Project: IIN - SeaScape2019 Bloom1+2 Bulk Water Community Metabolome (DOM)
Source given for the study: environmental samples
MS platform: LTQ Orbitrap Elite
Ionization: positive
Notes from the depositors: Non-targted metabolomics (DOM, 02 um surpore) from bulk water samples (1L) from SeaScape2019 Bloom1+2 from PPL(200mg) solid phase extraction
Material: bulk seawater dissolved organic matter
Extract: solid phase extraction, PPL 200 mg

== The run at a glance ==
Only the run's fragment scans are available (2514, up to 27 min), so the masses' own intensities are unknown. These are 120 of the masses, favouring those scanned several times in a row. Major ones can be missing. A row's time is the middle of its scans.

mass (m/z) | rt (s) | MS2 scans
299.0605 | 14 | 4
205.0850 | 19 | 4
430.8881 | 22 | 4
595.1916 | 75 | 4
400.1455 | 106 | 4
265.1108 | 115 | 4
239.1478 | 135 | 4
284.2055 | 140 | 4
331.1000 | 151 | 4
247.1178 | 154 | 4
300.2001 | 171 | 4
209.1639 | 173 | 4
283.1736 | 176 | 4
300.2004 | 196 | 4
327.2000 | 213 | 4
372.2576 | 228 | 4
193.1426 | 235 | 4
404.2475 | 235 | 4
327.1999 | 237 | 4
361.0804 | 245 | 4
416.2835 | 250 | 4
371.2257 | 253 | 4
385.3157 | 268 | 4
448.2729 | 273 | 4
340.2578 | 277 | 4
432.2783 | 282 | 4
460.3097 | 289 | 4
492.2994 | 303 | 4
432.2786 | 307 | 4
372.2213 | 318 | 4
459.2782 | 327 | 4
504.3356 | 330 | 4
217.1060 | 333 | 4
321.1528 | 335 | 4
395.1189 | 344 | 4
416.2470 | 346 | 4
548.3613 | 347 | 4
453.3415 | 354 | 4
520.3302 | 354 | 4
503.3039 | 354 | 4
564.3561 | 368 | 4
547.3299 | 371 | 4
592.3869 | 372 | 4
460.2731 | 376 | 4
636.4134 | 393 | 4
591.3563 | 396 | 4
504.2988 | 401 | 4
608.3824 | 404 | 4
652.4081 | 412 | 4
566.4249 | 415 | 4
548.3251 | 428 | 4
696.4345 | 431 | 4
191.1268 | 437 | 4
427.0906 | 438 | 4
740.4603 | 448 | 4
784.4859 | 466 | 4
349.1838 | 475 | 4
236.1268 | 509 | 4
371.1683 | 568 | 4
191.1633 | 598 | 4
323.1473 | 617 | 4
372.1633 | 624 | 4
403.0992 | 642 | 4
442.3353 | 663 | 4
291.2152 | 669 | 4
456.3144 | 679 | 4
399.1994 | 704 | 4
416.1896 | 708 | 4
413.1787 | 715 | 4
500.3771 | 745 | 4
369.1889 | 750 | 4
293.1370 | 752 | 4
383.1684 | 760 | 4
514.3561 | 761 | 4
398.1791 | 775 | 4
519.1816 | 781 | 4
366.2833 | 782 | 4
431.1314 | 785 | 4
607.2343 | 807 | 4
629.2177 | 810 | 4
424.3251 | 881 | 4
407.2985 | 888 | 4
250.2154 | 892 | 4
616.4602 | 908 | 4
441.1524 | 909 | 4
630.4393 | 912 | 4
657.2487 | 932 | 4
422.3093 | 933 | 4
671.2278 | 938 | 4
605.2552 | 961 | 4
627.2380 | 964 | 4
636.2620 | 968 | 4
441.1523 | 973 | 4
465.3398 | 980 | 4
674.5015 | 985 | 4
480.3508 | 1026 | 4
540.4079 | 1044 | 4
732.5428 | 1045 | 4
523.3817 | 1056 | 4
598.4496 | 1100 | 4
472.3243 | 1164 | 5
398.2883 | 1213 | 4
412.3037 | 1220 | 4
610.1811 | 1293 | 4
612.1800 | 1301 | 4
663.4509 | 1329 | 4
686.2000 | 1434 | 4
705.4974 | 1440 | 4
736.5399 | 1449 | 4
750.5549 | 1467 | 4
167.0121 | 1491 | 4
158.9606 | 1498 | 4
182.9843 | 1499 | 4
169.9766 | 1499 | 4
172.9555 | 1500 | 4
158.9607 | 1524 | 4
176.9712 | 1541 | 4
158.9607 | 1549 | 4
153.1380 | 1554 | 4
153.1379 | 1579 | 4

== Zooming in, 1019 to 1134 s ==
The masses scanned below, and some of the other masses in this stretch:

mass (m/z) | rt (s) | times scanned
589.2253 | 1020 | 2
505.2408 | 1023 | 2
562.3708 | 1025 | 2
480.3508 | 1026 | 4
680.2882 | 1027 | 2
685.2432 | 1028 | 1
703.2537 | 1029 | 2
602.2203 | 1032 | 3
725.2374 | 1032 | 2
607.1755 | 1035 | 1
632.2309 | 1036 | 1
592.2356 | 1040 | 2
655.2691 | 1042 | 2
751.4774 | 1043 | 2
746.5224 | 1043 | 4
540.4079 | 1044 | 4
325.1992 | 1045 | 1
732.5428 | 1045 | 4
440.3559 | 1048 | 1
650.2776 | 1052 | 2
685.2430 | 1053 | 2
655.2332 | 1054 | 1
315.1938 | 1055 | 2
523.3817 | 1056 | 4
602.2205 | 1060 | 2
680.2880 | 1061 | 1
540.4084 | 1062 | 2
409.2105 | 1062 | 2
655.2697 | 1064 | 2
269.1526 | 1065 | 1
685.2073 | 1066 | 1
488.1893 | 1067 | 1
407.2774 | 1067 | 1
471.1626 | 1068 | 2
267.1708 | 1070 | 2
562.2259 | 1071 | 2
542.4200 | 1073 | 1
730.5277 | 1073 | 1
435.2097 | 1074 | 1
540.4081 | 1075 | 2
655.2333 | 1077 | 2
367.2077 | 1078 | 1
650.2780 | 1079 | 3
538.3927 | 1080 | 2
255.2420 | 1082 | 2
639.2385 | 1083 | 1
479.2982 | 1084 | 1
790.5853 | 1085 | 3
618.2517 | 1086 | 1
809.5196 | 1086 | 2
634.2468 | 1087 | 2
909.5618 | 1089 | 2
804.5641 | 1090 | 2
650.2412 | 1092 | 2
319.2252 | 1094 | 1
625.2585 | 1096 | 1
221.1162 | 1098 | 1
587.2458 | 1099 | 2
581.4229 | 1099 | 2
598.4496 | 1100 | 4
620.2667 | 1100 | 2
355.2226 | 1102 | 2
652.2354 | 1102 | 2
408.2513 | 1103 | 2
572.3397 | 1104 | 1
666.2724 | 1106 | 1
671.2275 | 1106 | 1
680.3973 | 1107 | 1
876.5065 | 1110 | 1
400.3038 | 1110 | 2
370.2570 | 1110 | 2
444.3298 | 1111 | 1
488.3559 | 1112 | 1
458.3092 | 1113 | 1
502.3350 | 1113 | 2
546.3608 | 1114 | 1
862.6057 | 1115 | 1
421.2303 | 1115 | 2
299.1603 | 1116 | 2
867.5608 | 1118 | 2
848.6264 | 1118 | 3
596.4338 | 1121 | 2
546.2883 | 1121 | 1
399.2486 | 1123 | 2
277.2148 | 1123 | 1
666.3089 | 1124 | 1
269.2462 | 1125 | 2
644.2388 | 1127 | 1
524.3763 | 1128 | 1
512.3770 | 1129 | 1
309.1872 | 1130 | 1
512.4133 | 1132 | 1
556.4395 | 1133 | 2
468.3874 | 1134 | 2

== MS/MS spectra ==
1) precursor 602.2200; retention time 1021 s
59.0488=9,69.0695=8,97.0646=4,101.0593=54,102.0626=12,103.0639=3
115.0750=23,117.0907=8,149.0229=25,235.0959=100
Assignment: Ion C30H36NO12+, likely [M+NH4]+ of C30H32O12; structure open. (p = 0.90). Likely class: Carboxylic acids and derivatives. This scan alone may not settle the call.
Possible structures for C30H32O12 [M+NH4]+ (probability): CC(C)(COC(=O)C=CC(=O)O)COC(=O)c1ccc(C(=O)OCC(C)(C)COC(=O)c2ccc(C(=O)O)cc2)cc1 (in silico) (10%); something else (90%)
Peaks: 59.0488 = C3H7O+; 69.0695 = C5H9+; 101.0593 = C5H9O2+; 115.0750 = C6H11O2+; 117.0907 = C6H13O2+; 149.0229 = C8H5O3+; 235.0959 = C13H15O4+

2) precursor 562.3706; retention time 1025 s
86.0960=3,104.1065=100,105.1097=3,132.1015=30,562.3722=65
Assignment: Tentatively LDGCC 22:6, CCC=CCC=CCC=CCC=CCC=CCC=CCCC(=O)OCC(O)COC(OCC[N+](C)(C)C)C(=O)[O-] or a related isomer (C32H51NO7, [M+H]+). (p = 0.67).
Peaks: 104.1065 = C5H14NO+; 132.1015 = C6H14NO2+; 562.3722 = C32H52NO7+ (precursor)

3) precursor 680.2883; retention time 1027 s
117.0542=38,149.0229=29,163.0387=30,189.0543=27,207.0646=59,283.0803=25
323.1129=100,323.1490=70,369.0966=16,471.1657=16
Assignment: Ion C33H46NO14+, likely [M+NH4]+ of C33H42O14; structure open. (p = 0.96).
Peaks: 117.0542 = C5H9O3+; 149.0229 = C8H5O3+; 163.0387 = C9H7O3+; 189.0543 = C11H9O3+; 207.0646 = C11H11O4+; 283.0803 = C13H15O7+; 369.0966 = C20H17O7+

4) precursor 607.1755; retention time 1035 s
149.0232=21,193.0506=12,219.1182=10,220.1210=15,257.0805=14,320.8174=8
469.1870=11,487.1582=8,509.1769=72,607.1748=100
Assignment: This mass peaks at the same time as that of scan 1, and together they fit one molecule, C30H32O12, as [M+NH4]+ there and [M+Na]+ here. That would make the ion C30H32NaO12+.
Peaks: 149.0232 = C8H5O3+; 257.0805 = C15H13O4+; 487.1582 = C25H27O10+; 509.1769 = C26H30NaO9+; 607.1748 = C30H32NaO12+ (precursor)

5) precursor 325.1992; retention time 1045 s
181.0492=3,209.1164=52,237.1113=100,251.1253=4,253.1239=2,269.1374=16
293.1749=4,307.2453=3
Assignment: Ion C18H29O5+, likely [M+H]+ of C18H28O5; structure open. This scan alone may not settle the call. (p = 0.78).
Peaks: 209.1164 = C12H17O3+; 237.1113 = C13H17O4+; 269.1374 = C14H21O5+

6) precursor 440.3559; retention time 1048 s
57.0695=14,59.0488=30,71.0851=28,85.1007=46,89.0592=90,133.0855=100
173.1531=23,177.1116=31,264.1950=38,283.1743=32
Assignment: Tentatively CCCCCCCCCCOCCOCCOCCOCCOCCOCCO or a related isomer (C22H46O7, [M+NH4]+). (p = 0.60).
Peaks: 57.0695 = C4H9+; 59.0488 = C3H7O+; 71.0851 = C5H11+; 85.1007 = C6H13+; 89.0592 = C4H9O2+; 133.0855 = C6H13O3+; 173.1531 = C10H21O2+; 177.1116 = C8H17O4+; 283.1743 = C12H27O7+

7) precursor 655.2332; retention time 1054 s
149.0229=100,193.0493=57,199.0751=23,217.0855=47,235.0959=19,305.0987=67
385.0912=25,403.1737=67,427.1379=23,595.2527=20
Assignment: Best ion formula, uncertain: C32H40NaO13+. This ion alone may not settle the call. (p = 0.77).
Peaks: 149.0229 = C8H5O3+; 193.0493 = C10H9O4+; 199.0751 = C13H11O2+; 217.0855 = C13H13O3+; 235.0959 = C13H15O4+; 305.0987 = C14H18NaO6+; 385.0912 = C20H17O8+; 403.1737 = C22H27O7+; 427.1379 = C23H23O8+

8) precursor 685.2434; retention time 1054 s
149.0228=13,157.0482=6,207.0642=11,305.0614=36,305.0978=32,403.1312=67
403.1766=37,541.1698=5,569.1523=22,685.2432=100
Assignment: Ion C33H42NaO14+, likely [M+Na]+ of C33H42O14; structure open.

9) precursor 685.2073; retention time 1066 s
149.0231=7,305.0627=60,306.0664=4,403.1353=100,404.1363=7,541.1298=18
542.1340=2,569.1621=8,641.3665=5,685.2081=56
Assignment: Best ion formula, uncertain: C32H38NaO15+. (p = 0.53).
Peaks: 149.0231 = C8H5O3+; 305.0627 = C13H14NaO7+; 403.1353 = C19H24NaO8+; 541.1298 = C25H26NaO12+; 685.2081 = C32H38NaO15+ (precursor)

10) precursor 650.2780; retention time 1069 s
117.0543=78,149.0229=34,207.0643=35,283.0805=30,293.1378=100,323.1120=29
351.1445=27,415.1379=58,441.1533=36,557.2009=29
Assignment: Best ion formula, uncertain: C32H44NO13+. (p = 0.82).
Peaks: 117.0543 = C5H9O3+; 149.0229 = C8H5O3+; 207.0643 = C11H11O4+; 283.0805 = C13H15O7+; 293.1378 = C16H21O5+; 323.1120 = C16H19O7+; 351.1445 = C21H21NO4+•; 415.1379 = C22H23O8+; 441.1533 = C24H25O8+; 557.2009 = C29H33O11+

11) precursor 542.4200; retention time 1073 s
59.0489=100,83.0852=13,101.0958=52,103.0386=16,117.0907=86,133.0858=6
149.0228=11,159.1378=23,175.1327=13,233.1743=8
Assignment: Small ions: 159.1378 C9H19O2+, 133.0858 C6H13O3+, 117.0907 C6H13O2+, 103.0386 C4H7O3+, 101.0958 C6H13O+, 83.0852 C6H11+, 59.0489 C3H7O+. Tentative formulas, best first: C31H60NO4S+, score 0.10. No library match.

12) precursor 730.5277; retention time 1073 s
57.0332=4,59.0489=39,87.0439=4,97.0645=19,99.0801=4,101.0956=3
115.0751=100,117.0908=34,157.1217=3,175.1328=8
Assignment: Ion C36H76NO13+, likely [M+NH4]+ of C36H72O13; structure open. (p = 0.90).
Possible structures for C36H72O13 [M+NH4]+ (probability): CC(O)COC(C)COC(C)COC(C)COC(C)COC(C)COC(C)COC(C)COC(C)COC(C)COC(C)COCC1CO1 (in silico) (14%); something else (86%)
Peaks: 57.0332 = C3H5O+; 59.0489 = C3H7O+; 87.0439 = C4H7O2+; 97.0645 = C6H9O+; 99.0801 = C6H11O+; 115.0751 = C6H11O2+; 117.0908 = C6H13O2+; 175.1328 = C9H19O3+

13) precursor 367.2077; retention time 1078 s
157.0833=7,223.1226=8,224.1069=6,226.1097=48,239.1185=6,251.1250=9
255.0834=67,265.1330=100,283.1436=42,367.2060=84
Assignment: Best ion formula, uncertain: C18H32NaO6+. Some main peaks are unassigned, so the spectrum may be mixed.

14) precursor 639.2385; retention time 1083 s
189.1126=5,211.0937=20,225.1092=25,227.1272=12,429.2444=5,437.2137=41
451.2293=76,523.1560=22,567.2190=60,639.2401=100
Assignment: Best ion formula, uncertain: C32H40NaO12+. (p = 0.64).
Peaks: 211.0937 = C9H16NaO4+; 225.1092 = C10H18NaO4+; 227.1272 = C12H19O4+; 437.2137 = C21H34NaO8+; 523.1560 = C26H28NaO10+; 567.2190 = C29H36NaO10+; 639.2401 = C32H40NaO12+ (precursor)

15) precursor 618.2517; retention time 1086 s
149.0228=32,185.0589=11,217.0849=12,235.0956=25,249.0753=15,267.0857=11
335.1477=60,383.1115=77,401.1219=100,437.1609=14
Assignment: Ion C31H40NO12+, likely [M+NH4]+ of C31H36O12; structure open. (p = 0.87).
Peaks: 149.0228 = C8H5O3+; 185.0589 = C12H9O2+; 217.0849 = C13H13O3+; 235.0956 = C13H15O4+; 249.0753 = C13H13O5+; 267.0857 = C13H15O6+; 335.1477 = C18H23O6+; 383.1115 = C21H19O7+; 401.1219 = C21H21O8+; 437.1609 = C28H23NO4+•

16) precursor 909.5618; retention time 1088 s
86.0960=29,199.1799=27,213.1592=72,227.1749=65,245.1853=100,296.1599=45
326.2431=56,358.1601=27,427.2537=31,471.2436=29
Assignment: Small ions: 86.0960 C5H12N+. Commonly read as 86.0960 (leucine or isoleucine immonium), though other structures fit. No formula scored well. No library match.

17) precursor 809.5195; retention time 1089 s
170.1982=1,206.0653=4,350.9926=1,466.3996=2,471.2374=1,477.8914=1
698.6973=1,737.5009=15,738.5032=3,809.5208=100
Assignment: Ion C39H78NaO15+, likely [M+Na]+ of C39H78O15; structure open. This ion alone may not settle the call. (p = 0.72)

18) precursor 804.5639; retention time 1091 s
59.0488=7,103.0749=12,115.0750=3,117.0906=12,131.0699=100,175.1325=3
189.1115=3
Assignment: Elutes with scan 17, and together they fit one molecule, C39H78O15, as [M+Na]+ there and [M+NH4]+ here. So this ion is probably C39H82NO15+.
Possible structures for C39H78O15 [M+NH4]+ (probability): CC(O)COC(C)COC(C)COC(C)COC(C)COC(C)COC(C)COC(C)COC(C)COC(C)COC(C)COC(C)COC(C)C(=O)O (in silico) (7%); CC(O)COC(C)COC(C)COC(C)COC(C)COC(C)COC(C)COC(C)COC(C)COC(C)COC(C)COC(C)COCCC(=O)O (6%); something else (87%)
Peaks: 59.0488 = C3H7O+; 103.0749 = C5H11O2+; 117.0906 = C6H13O2+; 131.0699 = C6H11O3+

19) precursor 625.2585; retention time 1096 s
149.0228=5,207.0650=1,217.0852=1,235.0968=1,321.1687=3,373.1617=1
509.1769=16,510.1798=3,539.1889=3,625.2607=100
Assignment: Ion C32H42NaO11+, likely [M+Na]+ of C32H42O11; structure open. (p = 0.84).
Peaks: 149.0228 = C8H5O3+; 207.0650 = C11H11O4+; 217.0852 = C13H13O3+; 235.0968 = C13H15O4+; 321.1687 = C18H25O5+; 373.1617 = C19H26NaO6+; 509.1769 = C26H30NaO9+; 625.2607 = C32H42NaO11+ (precursor)

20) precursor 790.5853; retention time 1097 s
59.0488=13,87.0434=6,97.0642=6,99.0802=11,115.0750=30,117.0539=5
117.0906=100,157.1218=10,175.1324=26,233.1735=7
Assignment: Likely CC(O)COC(C)COC(C)COC(C)COC(C)COC(C)COC(C)COC(C)COC(C)COC(C)COC(C)COC(C)COC(C)CO (C39H80O14, [M+NH4]+). (p = 0.74). Likely class: Organooxygen compounds.
Possible structures for C39H80O14 [M+NH4]+ (probability): CC(O)COC(C)COC(C)COC(C)COC(C)COC(C)COC(C)COC(C)COC(C)COC(C)COC(C)COC(C)COC(C)CO (74%); something else (26%)
Peaks: 59.0488 = C3H7O+; 87.0434 = C4H7O2+; 97.0642 = C6H9O+; 99.0802 = C6H11O+; 115.0750 = C6H11O2+; 117.0539 = C5H9O3+; 117.0906 = C6H13O2+; 157.1218 = C9H17O2+; 175.1324 = C9H19O3+; 233.1735 = C12H25O4+

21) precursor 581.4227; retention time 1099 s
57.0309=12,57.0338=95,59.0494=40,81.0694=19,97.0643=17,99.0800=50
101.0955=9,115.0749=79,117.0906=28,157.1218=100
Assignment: Ion C30H61O10+, likely [M+H]+ of C30H60O10; structure open. (p = 0.85).
Possible structures (probability): C=CCOCC(C)OCC(C)OCC(C)OCC(C)OCC(C)OCC(C)OCC(C)OCC(C)OCC(C)O as [M+H]+ (in silico) (5%); C=CCOCC(C)OCC(C)OCC(C)OCC(C)O as [2M+H]+ (5%); C=CCOC(C)COC(C)COC(C)COC(C)COC(C)COC(C)COC(C)COC(C)COC(C)CO as [M+H]+ (in silico) (4%); something else (86%)
Peaks: 57.0338 = C3H5O+; 59.0494 = C3H7O+; 81.0694 = C6H9+; 97.0643 = C6H9O+; 99.0800 = C6H11O+; 101.0955 = C6H13O+; 115.0749 = C6H11O2+; 117.0906 = C6H13O2+; 157.1218 = C9H17O2+

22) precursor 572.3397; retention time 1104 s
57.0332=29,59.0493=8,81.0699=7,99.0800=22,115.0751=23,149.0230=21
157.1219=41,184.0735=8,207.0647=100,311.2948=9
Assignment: Small ions: 157.1219 C9H17O2+, 115.0751 C6H11O2+, 99.0800 C6H11O+, 81.0699 C6H9+, 59.0493 C3H7O+, 57.0332 C3H5O+. No formula scored well. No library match.

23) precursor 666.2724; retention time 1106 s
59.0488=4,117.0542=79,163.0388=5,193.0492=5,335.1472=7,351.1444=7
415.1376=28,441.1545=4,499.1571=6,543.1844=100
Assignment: Ion C32H44NO14+, likely [M+NH4]+ of C32H40O14; structure open. (p = 0.75).
Peaks: 117.0542 = C5H9O3+; 163.0388 = C9H7O3+; 193.0492 = C10H9O4+; 335.1472 = C18H23O6+; 415.1376 = C22H23O8+; 441.1545 = C24H25O8+

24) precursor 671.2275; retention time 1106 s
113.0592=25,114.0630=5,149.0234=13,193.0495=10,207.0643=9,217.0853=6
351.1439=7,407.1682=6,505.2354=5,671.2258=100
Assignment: Appears at about the same time as scan 23, and the two masses fit one molecule, C32H40O14, as [M+NH4]+ there and [M+Na]+ here. That would make the ion C32H40NaO14+.
Peaks: 113.0592 = C6H9O2+; 149.0234 = C8H5O3+; 193.0495 = C10H9O4+; 207.0643 = C11H11O4+; 217.0853 = C13H13O3+; 351.1439 = C18H23O7+; 407.1682 = C21H27O8+; 671.2258 = C32H40NaO14+ (precursor)

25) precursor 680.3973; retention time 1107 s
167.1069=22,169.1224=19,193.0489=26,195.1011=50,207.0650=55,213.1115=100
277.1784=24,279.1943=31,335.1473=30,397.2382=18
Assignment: Ion C36H58NO11+, likely [M+NH4]+ of C36H54O11; structure open. (p = 0.88).
Peaks: 167.1069 = C10H15O2+; 169.1224 = C10H17O2+; 193.0489 = C10H9O4+; 195.1011 = C11H15O3+; 207.0650 = C11H11O4+; 213.1115 = C11H17O4+; 277.1784 = C17H25O3+; 279.1943 = C17H27O3+; 335.1473 = C18H23O6+

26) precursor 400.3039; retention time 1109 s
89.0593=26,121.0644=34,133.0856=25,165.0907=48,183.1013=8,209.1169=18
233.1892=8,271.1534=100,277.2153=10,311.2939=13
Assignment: Likely Triton X-45(n=4), CC(C)(C)CC(C)(C)c1ccc(OCCOCCOCCOCCO)cc1 (C22H38O5, [M+NH4]+). (p = 0.73).
Possible structures for C22H38O5 [M+NH4]+ (probability): Triton X-45(n=4), CC(C)(C)CC(C)(C)c1ccc(OCCOCCOCCOCCO)cc1 (73%); CCCCCC(C)(C)c1ccc(OCCOCCOCCOCCO)cc1 (4%); something else (23%)
Peaks: 121.0644 = C8H9O+; 165.0907 = C10H13O2+; 183.1013 = C10H15O3+; 209.1169 = C12H17O3+; 271.1534 = C14H23O5+ from *c1ccc(OCCOCCOCCOCCO)cc1; 311.2939 = C20H39O2+

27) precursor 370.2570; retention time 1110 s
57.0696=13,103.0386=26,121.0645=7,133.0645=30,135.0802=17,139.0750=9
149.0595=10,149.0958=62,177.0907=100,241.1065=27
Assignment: Ion C20H36NO5+, likely [M+NH4]+ of C20H32O5; structure open. (p = 0.85).
Possible structures for C20H32O5 [M+NH4]+ (probability): CC(C)(C)CC(C)(C)c1ccc(OCCOCCOCC(=O)O)cc1 (in silico) (13%); CCCCCC(C)(C)c1ccc(OCCOCCOCC(=O)O)cc1 (10%); 2-[2-[2-(4-octylphenoxy)ethoxy]ethoxy]acetic acid, CCCCCCCCc1ccc(OCCOCCOCC(=O)O)cc1 (3%); something else (74%)
Peaks: 57.0696 = C4H9+; 103.0386 = C4H7O3+; 121.0645 = C8H9O+; 133.0645 = C9H9O+; 135.0802 = C9H11O+; 139.0750 = C8H11O2+; 149.0595 = C9H9O2+; 149.0958 = C10H13O+; 177.0907 = C11H13O2+; 241.1065 = C12H17O5+

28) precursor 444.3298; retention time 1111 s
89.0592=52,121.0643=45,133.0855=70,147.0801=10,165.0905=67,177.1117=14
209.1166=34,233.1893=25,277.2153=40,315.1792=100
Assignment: Likely CC(C)(C)CC(C)(C)c1ccc(OCCOCCOCCOCCOCCO)cc1 (C24H42O6, [M+NH4]+). (p = 0.77). Likely class: Benzene and substituted derivatives.
Possible structures for C24H42O6 [M+NH4]+ (probability): CC(C)(C)CC(C)(C)c1ccc(OCCOCCOCCOCCOCCO)cc1 (77%); something else (23%)
Peaks: 121.0643 = C8H9O+; 147.0801 = C10H11O+; 165.0905 = C10H13O2+; 209.1166 = C12H17O3+; 233.1893 = C16H25O+ from *CCOc1ccc(C(C)(C)CC(C)(C)C)cc1; 315.1792 = C16H27O6+ from *c1ccc(OCCOCCOCCOCCOCCO)cc1

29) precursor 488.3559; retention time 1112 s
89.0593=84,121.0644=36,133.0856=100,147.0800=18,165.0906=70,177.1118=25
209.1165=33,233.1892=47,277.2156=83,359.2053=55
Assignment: Likely CC(C)(C)CC(C)(C)c1ccc(OCCOCCOCCOCCOCCOCCO)cc1 (C26H46O7, [M+NH4]+). (p = 0.71).
Possible structures for C26H46O7 [M+NH4]+ (probability): CC(C)(C)CC(C)(C)c1ccc(OCCOCCOCCOCCOCCOCCO)cc1 (71%); something else (29%)
Peaks: 121.0644 = C8H9O+; 147.0800 = C10H11O+; 165.0906 = C10H13O2+; 209.1165 = C12H17O3+; 233.1892 = C16H25O+ from *CCOc1ccc(C(C)(C)CC(C)(C)C)cc1; 359.2053 = C18H31O7+ from *c1ccc(OCCOCCOCCOCCOCCOCCO)cc1

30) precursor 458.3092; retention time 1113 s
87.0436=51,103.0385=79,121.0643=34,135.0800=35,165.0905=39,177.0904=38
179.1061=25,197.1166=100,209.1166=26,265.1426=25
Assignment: Ion C24H44NO7+, likely [M+NH4]+ of C24H40O7; structure open. (p = 0.83).
Possible structures for C24H40O7 [M+NH4]+ (probability): CC(C)(C)CC(C)(C)c1ccc(OCCOCCOCCOCCOCC(=O)O)cc1 (in silico) (12%); CCCCCC(C)(C)c1ccc(OCCOCCOCCOCCOCC(=O)O)cc1 (10%); something else (78%)
Peaks: 87.0436 = C4H7O2+; 103.0385 = C4H7O3+; 121.0643 = C8H9O+; 135.0800 = C9H11O+; 165.0905 = C10H13O2+; 177.0904 = C11H13O2+; 179.1061 = C11H15O2+; 197.1166 = C11H17O3+; 209.1166 = C12H17O3+

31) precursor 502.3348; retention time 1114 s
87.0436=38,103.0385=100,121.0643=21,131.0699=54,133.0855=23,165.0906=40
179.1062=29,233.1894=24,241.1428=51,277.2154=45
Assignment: [M+NH4]+ of C26H44O8; best candidate, uncertain: CC(C)(C)CC(C)(C)c1ccc(OCCOCCOCCOCCOCCOCC(=O)O)cc1. (p = 0.59).
Possible structures for C26H44O8 [M+NH4]+ (probability): CC(C)(C)CC(C)(C)c1ccc(OCCOCCOCCOCCOCCOCC(=O)O)cc1 (59%); CCCCCCCCc1ccc(OCCOCCOCCOCCOCCOCC(=O)O)cc1 (12%); CCCCCC(C)(C)c1ccc(OCCOCCOCCOCCOCCOCC(=O)O)cc1 (3%); something else (26%)
Peaks: 87.0436 = C4H7O2+; 103.0385 = C4H7O3+; 121.0643 = C8H9O+; 131.0699 = C6H11O3+; 133.0855 = C6H13O3+; 165.0906 = C10H13O2+; 179.1062 = C11H15O2+; 233.1894 = C16H25O+; 241.1428 = C13H21O4+; 277.2154 = C18H29O2+

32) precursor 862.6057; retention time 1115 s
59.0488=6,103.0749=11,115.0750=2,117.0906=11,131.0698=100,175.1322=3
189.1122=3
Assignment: Best ion formula, uncertain: C42H88NO16+. (p = 0.57).
Possible structures for C42H84O16 [M+NH4]+ (probability): CC(O)COC(C)COC(C)COC(C)COC(C)COC(C)COC(C)COC(C)COC(C)COC(C)COC(C)COC(C)COC(C)COC(C)C(=O)O (in silico) (8%); CC(O)COC(C)COC(C)COC(C)COC(C)COC(C)COC(C)COC(C)COC(C)COC(C)COC(C)COC(C)COC(C)COCCC(=O)O (5%); something else (87%)
Peaks: 59.0488 = C3H7O+; 103.0749 = C5H11O2+; 117.0906 = C6H13O2+; 131.0698 = C6H11O3+

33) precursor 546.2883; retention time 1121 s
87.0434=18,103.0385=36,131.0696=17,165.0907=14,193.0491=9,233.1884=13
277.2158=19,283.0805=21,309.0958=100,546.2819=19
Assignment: Best ion formula, uncertain: C26H44NO11+. The call may need more than this one scan. (p = 0.60).
Peaks: 87.0434 = C4H7O2+; 103.0385 = C4H7O3+; 131.0696 = C6H11O3+; 165.0907 = C10H13O2+; 193.0491 = C10H9O4+; 233.1884 = C16H25O+; 277.2158 = C18H29O2+; 283.0805 = C13H15O7+

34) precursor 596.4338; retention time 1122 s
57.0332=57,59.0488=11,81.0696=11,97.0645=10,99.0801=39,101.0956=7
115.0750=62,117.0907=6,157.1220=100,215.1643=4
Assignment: Ion C30H62NO10+, likely [M+NH4]+ of C30H58O10; structure open. (p = 0.97). Likely class: Organooxygen compounds.
Possible structures for C30H58O10 [M+NH4]+ (probability): C=CCOCC(C)OCC(C)OCC(C)OCC(C)OCC(C)OCC(C)OCC(C)OCC(C)OCC1CO1 (in silico) (18%); something else (82%)
Peaks: 57.0332 = C3H5O+; 59.0488 = C3H7O+; 81.0696 = C6H9+; 97.0645 = C6H9O+; 99.0801 = C6H11O+; 101.0956 = C6H13O+; 115.0750 = C6H11O2+; 117.0907 = C6H13O2+; 157.1220 = C9H17O2+

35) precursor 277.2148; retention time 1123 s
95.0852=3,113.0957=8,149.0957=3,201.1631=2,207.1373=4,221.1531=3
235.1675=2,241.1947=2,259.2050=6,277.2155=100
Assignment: Composition C18H29O2+; not identified further. (p = 1.00).
Peaks: 95.0852 = C7H11+; 113.0957 = C7H13O+; 149.0957 = C10H13O+; 201.1631 = C15H21+; 207.1373 = C13H19O2+; 221.1531 = C14H21O2+; 241.1947 = C18H25+; 259.2050 = C18H27O+; 277.2155 = C18H29O2+ (precursor)

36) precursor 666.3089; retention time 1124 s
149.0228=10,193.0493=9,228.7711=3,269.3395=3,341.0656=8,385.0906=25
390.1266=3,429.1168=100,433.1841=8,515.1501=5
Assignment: Best ion formula, uncertain: C33H48NO13+. This ion alone may not settle the call. Some main peaks are unassigned, so the spectrum may be mixed.

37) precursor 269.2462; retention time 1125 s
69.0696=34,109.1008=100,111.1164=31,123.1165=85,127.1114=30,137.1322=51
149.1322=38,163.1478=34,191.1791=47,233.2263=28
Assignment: Ion C17H33O2+, likely [M+H]+ of C17H32O2; structure open. (p = 0.81).
Possible structures for C17H32O2 [M+H]+ (probability): CC(O)CC1C(C)(O)CCC2C(C)(C)CCCC21C (12%); CC1CC(C)(C)C2CCC(C)(O)C(CCO)C2(C)C1 (3%); something else (85%)
Peaks: 69.0696 = C5H9+; 109.1008 = C8H13+; 111.1164 = C8H15+; 123.1165 = C9H15+; 127.1114 = C8H15O+; 137.1322 = C10H17+; 191.1791 = C14H23+; 233.2263 = C17H29+

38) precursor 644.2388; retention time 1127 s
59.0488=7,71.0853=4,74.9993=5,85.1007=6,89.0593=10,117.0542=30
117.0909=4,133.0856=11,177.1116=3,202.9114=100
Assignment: Small ions: 133.0856 C6H13O3+, 117.0542 C5H9O3+, 89.0593 C4H9O2+, 85.1007 C6H13+, 59.0488 C3H7O+. No formula scored well. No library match.

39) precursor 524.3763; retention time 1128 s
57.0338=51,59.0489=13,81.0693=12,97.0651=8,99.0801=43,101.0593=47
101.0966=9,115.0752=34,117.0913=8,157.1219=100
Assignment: Ion C26H54NO9+, likely [M+NH4]+ of C26H50O9; structure open. (p = 0.95).
Possible structures for C26H50O9 [M+NH4]+ (probability): C=CCOCC(C)OCC(C)OCC(C)OCC(C)OCC(C)OCC(C)OCC(C)OC(C)=O (11%); something else (89%)
Peaks: 57.0338 = C3H5O+; 59.0489 = C3H7O+; 81.0693 = C6H9+; 97.0651 = C6H9O+; 99.0801 = C6H11O+; 101.0593 = C5H9O2+; 101.0966 = C6H13O+; 115.0752 = C6H11O2+; 117.0913 = C6H13O2+; 157.1219 = C9H17O2+

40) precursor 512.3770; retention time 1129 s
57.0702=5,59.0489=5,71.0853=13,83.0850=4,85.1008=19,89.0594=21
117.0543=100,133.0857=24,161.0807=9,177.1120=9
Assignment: Likely CCCCCCCCCCOCCOCCOCCOCCOCCOCCOCC(=O)OC or a close isomer (C25H50O9, [M+NH4]+). (p = 0.73).
Peaks: 57.0702 = C4H9+; 59.0489 = C3H7O+; 71.0853 = C5H11+; 83.0850 = C6H11+; 85.1008 = C6H13+; 89.0594 = C4H9O2+; 117.0543 = C5H9O3+; 133.0857 = C6H13O3+; 161.0807 = C7H13O4+; 177.1120 = C8H17O4+

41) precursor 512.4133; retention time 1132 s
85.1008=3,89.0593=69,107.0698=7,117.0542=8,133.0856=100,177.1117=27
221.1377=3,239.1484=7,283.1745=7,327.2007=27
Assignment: Ion C26H58NO8+, likely [M+NH4]+ of C26H54O8; structure open. (p = 0.95). Likely class: Organooxygen compounds.
Peaks: 89.0593 = C4H9O2+; 107.0698 = C4H11O3+; 117.0542 = C5H9O3+; 133.0856 = C6H13O3+; 177.1117 = C8H17O4+; 239.1484 = C10H23O6+; 283.1745 = C12H27O7+; 327.2007 = C14H31O8+

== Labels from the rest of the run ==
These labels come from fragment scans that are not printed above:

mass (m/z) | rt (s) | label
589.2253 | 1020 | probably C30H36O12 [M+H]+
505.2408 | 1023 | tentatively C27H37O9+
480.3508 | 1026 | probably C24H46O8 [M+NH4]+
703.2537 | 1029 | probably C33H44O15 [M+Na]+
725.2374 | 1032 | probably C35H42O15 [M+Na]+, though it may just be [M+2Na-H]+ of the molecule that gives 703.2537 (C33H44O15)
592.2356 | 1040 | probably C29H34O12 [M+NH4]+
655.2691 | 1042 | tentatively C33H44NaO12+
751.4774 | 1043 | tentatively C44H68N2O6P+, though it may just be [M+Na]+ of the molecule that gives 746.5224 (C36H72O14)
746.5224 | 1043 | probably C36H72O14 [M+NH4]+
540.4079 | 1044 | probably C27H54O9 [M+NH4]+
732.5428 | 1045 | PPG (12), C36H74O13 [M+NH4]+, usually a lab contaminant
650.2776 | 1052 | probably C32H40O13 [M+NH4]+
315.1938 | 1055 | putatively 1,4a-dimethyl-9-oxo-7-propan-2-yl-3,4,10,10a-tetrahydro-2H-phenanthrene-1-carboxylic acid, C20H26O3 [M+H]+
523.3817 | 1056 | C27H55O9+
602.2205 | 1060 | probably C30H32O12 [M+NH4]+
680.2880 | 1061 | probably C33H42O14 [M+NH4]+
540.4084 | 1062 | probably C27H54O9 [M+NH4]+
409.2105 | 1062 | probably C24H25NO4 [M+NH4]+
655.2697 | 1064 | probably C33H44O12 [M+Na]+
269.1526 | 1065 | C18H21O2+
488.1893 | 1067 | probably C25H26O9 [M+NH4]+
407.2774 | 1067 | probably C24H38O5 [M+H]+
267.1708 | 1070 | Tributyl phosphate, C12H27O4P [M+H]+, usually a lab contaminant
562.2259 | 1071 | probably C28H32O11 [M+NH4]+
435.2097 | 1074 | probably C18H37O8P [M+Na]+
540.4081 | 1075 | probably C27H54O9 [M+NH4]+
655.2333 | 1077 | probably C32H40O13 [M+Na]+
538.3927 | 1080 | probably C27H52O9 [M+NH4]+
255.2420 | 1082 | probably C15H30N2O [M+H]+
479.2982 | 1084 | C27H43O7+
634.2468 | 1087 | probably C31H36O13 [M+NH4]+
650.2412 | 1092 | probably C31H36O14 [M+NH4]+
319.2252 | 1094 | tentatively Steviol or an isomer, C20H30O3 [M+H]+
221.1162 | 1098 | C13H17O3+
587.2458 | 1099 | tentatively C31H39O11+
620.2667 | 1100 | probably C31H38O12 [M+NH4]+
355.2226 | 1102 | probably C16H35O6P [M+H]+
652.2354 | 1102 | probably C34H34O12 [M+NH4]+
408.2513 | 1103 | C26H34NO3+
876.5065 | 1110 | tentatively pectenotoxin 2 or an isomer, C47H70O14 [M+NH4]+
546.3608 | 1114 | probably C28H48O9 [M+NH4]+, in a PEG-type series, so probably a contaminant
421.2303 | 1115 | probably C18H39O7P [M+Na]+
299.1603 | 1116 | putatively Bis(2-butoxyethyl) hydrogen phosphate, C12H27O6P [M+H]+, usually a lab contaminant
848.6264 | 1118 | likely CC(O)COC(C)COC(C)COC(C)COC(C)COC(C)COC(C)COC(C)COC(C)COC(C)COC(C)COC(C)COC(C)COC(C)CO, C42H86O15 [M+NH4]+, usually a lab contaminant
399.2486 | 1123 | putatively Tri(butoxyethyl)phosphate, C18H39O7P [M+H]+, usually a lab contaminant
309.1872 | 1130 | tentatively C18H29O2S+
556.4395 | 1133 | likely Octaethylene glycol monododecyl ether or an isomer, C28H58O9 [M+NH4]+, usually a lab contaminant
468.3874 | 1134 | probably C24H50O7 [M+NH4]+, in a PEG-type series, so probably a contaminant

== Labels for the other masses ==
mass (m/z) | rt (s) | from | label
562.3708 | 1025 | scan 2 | tentatively LDGCC 22:6 or an isomer, C32H51NO7 [M+H]+
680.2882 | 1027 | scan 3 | probably C33H42O14 [M+NH4]+
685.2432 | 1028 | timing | probably [M+Na]+ of the molecule that gives 680.2882 (C33H42O14)
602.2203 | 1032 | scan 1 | probably C30H32O12 [M+NH4]+
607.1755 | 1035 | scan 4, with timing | probably [M+Na]+ of the molecule that gives 602.2203 (C30H32O12)
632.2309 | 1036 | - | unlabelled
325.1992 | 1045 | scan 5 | probably C18H28O5 [M+H]+
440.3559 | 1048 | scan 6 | tentatively CCCCCCCCCCOCCOCCOCCOCCOCCOCCO or an isomer, C22H46O7 [M+NH4]+, usually a lab contaminant
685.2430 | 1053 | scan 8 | probably C33H42O14 [M+Na]+
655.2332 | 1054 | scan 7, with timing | probably [M+Na]+ of the molecule that gives 650.2776 (C32H40O13)
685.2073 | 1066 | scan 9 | tentatively C32H38NaO15+
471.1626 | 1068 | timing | probably [M+H]+ of the molecule that gives 488.1893 (C25H26O9)
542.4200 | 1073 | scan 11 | unlabelled
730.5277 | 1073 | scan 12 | probably C36H72O13 [M+NH4]+
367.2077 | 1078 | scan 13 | tentatively C18H32NaO6+ (the spectrum may be mixed)
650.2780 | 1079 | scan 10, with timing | probably [M+NH4]+ of the molecule that gives 655.2333 (C32H40O13)
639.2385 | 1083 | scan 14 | tentatively C32H40NaO12+
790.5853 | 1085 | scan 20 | likely CC(O)COC(C)COC(C)COC(C)COC(C)COC(C)COC(C)COC(C)COC(C)COC(C)COC(C)COC(C)COC(C)CO, C39H80O14 [M+NH4]+, usually a lab contaminant
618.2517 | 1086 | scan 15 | probably C31H36O12 [M+NH4]+
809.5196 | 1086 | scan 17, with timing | probably [M+Na]+ of the molecule that gives 804.5641 (C39H78O15)
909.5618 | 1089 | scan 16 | unlabelled
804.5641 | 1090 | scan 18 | probably C39H78O15 [M+NH4]+
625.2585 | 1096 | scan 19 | probably C32H42O11 [M+Na]+
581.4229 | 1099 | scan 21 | probably C30H60O10 [M+H]+
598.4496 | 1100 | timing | probably [M+NH4]+ of the molecule that gives 581.4229 (C30H60O10)
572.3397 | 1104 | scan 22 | unlabelled
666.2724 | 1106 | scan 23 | probably C32H40O14 [M+NH4]+
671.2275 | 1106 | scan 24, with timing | probably [M+Na]+ of the molecule that gives 666.2724 (C32H40O14)
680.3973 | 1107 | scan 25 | probably C36H54O11 [M+NH4]+
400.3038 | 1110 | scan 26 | likely Triton X-45(n=4), C22H38O5 [M+NH4]+, usually a lab contaminant
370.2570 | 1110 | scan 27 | probably C20H32O5 [M+NH4]+, in a PEG-type series, so probably a contaminant
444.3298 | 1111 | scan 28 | likely CC(C)(C)CC(C)(C)c1ccc(OCCOCCOCCOCCOCCO)cc1, C24H42O6 [M+NH4]+, usually a lab contaminant
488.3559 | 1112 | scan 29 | likely CC(C)(C)CC(C)(C)c1ccc(OCCOCCOCCOCCOCCOCCO)cc1, C26H46O7 [M+NH4]+, usually a lab contaminant
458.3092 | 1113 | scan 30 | probably C24H40O7 [M+NH4]+, in a PEG-type series, so probably a contaminant
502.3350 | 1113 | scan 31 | tentatively CC(C)(C)CC(C)(C)c1ccc(OCCOCCOCCOCCOCCOCC(=O)O)cc1, C26H44O8 [M+NH4]+, usually a lab contaminant
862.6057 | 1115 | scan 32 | tentatively C42H88NO16+
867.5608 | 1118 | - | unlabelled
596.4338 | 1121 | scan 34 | probably C30H58O10 [M+NH4]+
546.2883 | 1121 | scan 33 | tentatively C26H44NO11+
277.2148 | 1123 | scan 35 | C18H29O2+
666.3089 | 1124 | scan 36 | tentatively C33H48NO13+ (the spectrum may be mixed)
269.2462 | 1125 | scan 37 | probably C17H32O2 [M+H]+
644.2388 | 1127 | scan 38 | unlabelled
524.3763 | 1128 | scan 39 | probably C26H50O9 [M+NH4]+
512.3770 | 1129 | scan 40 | likely CCCCCCCCCCOCCOCCOCCOCCOCCOCCOCC(=O)OC or an isomer, C25H50O9 [M+NH4]+, usually a lab contaminant
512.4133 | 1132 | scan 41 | probably C26H54O8 [M+NH4]+, in a PEG-type series, so probably a contaminant

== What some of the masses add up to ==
- At 1027 s, 2 masses probably come from one molecule, C33H42O14: 680.2882 [M+NH4]+ and 685.2432 [M+Na]+.
- At 1032 s, 2 masses probably come from one molecule, C30H32O12: 602.2203 [M+NH4]+ and 607.1755 [M+Na]+.
- At 1052 s, 2 masses probably come from one molecule, C32H40O13: 650.2776 [M+NH4]+ and 655.2332 [M+Na]+.
- At 1067 s, 2 masses probably come from one molecule, C25H26O9: 488.1893 [M+NH4]+ and 471.1626 [M+H]+.
- At 1077 s, 2 masses probably come from one molecule, C32H40O13: 655.2333 [M+Na]+ and 650.2780 [M+NH4]+.
- At 1090 s, 2 masses probably come from one molecule, C39H78O15: 804.5641 [M+NH4]+ and 809.5196 [M+Na]+.
- At 1099 s, 2 masses probably come from one molecule, C30H60O10: 581.4229 [M+H]+ and 598.4496 [M+NH4]+.
- At 1106 s, 2 masses probably come from one molecule, C32H40O14: 666.2724 [M+NH4]+ and 671.2275 [M+Na]+.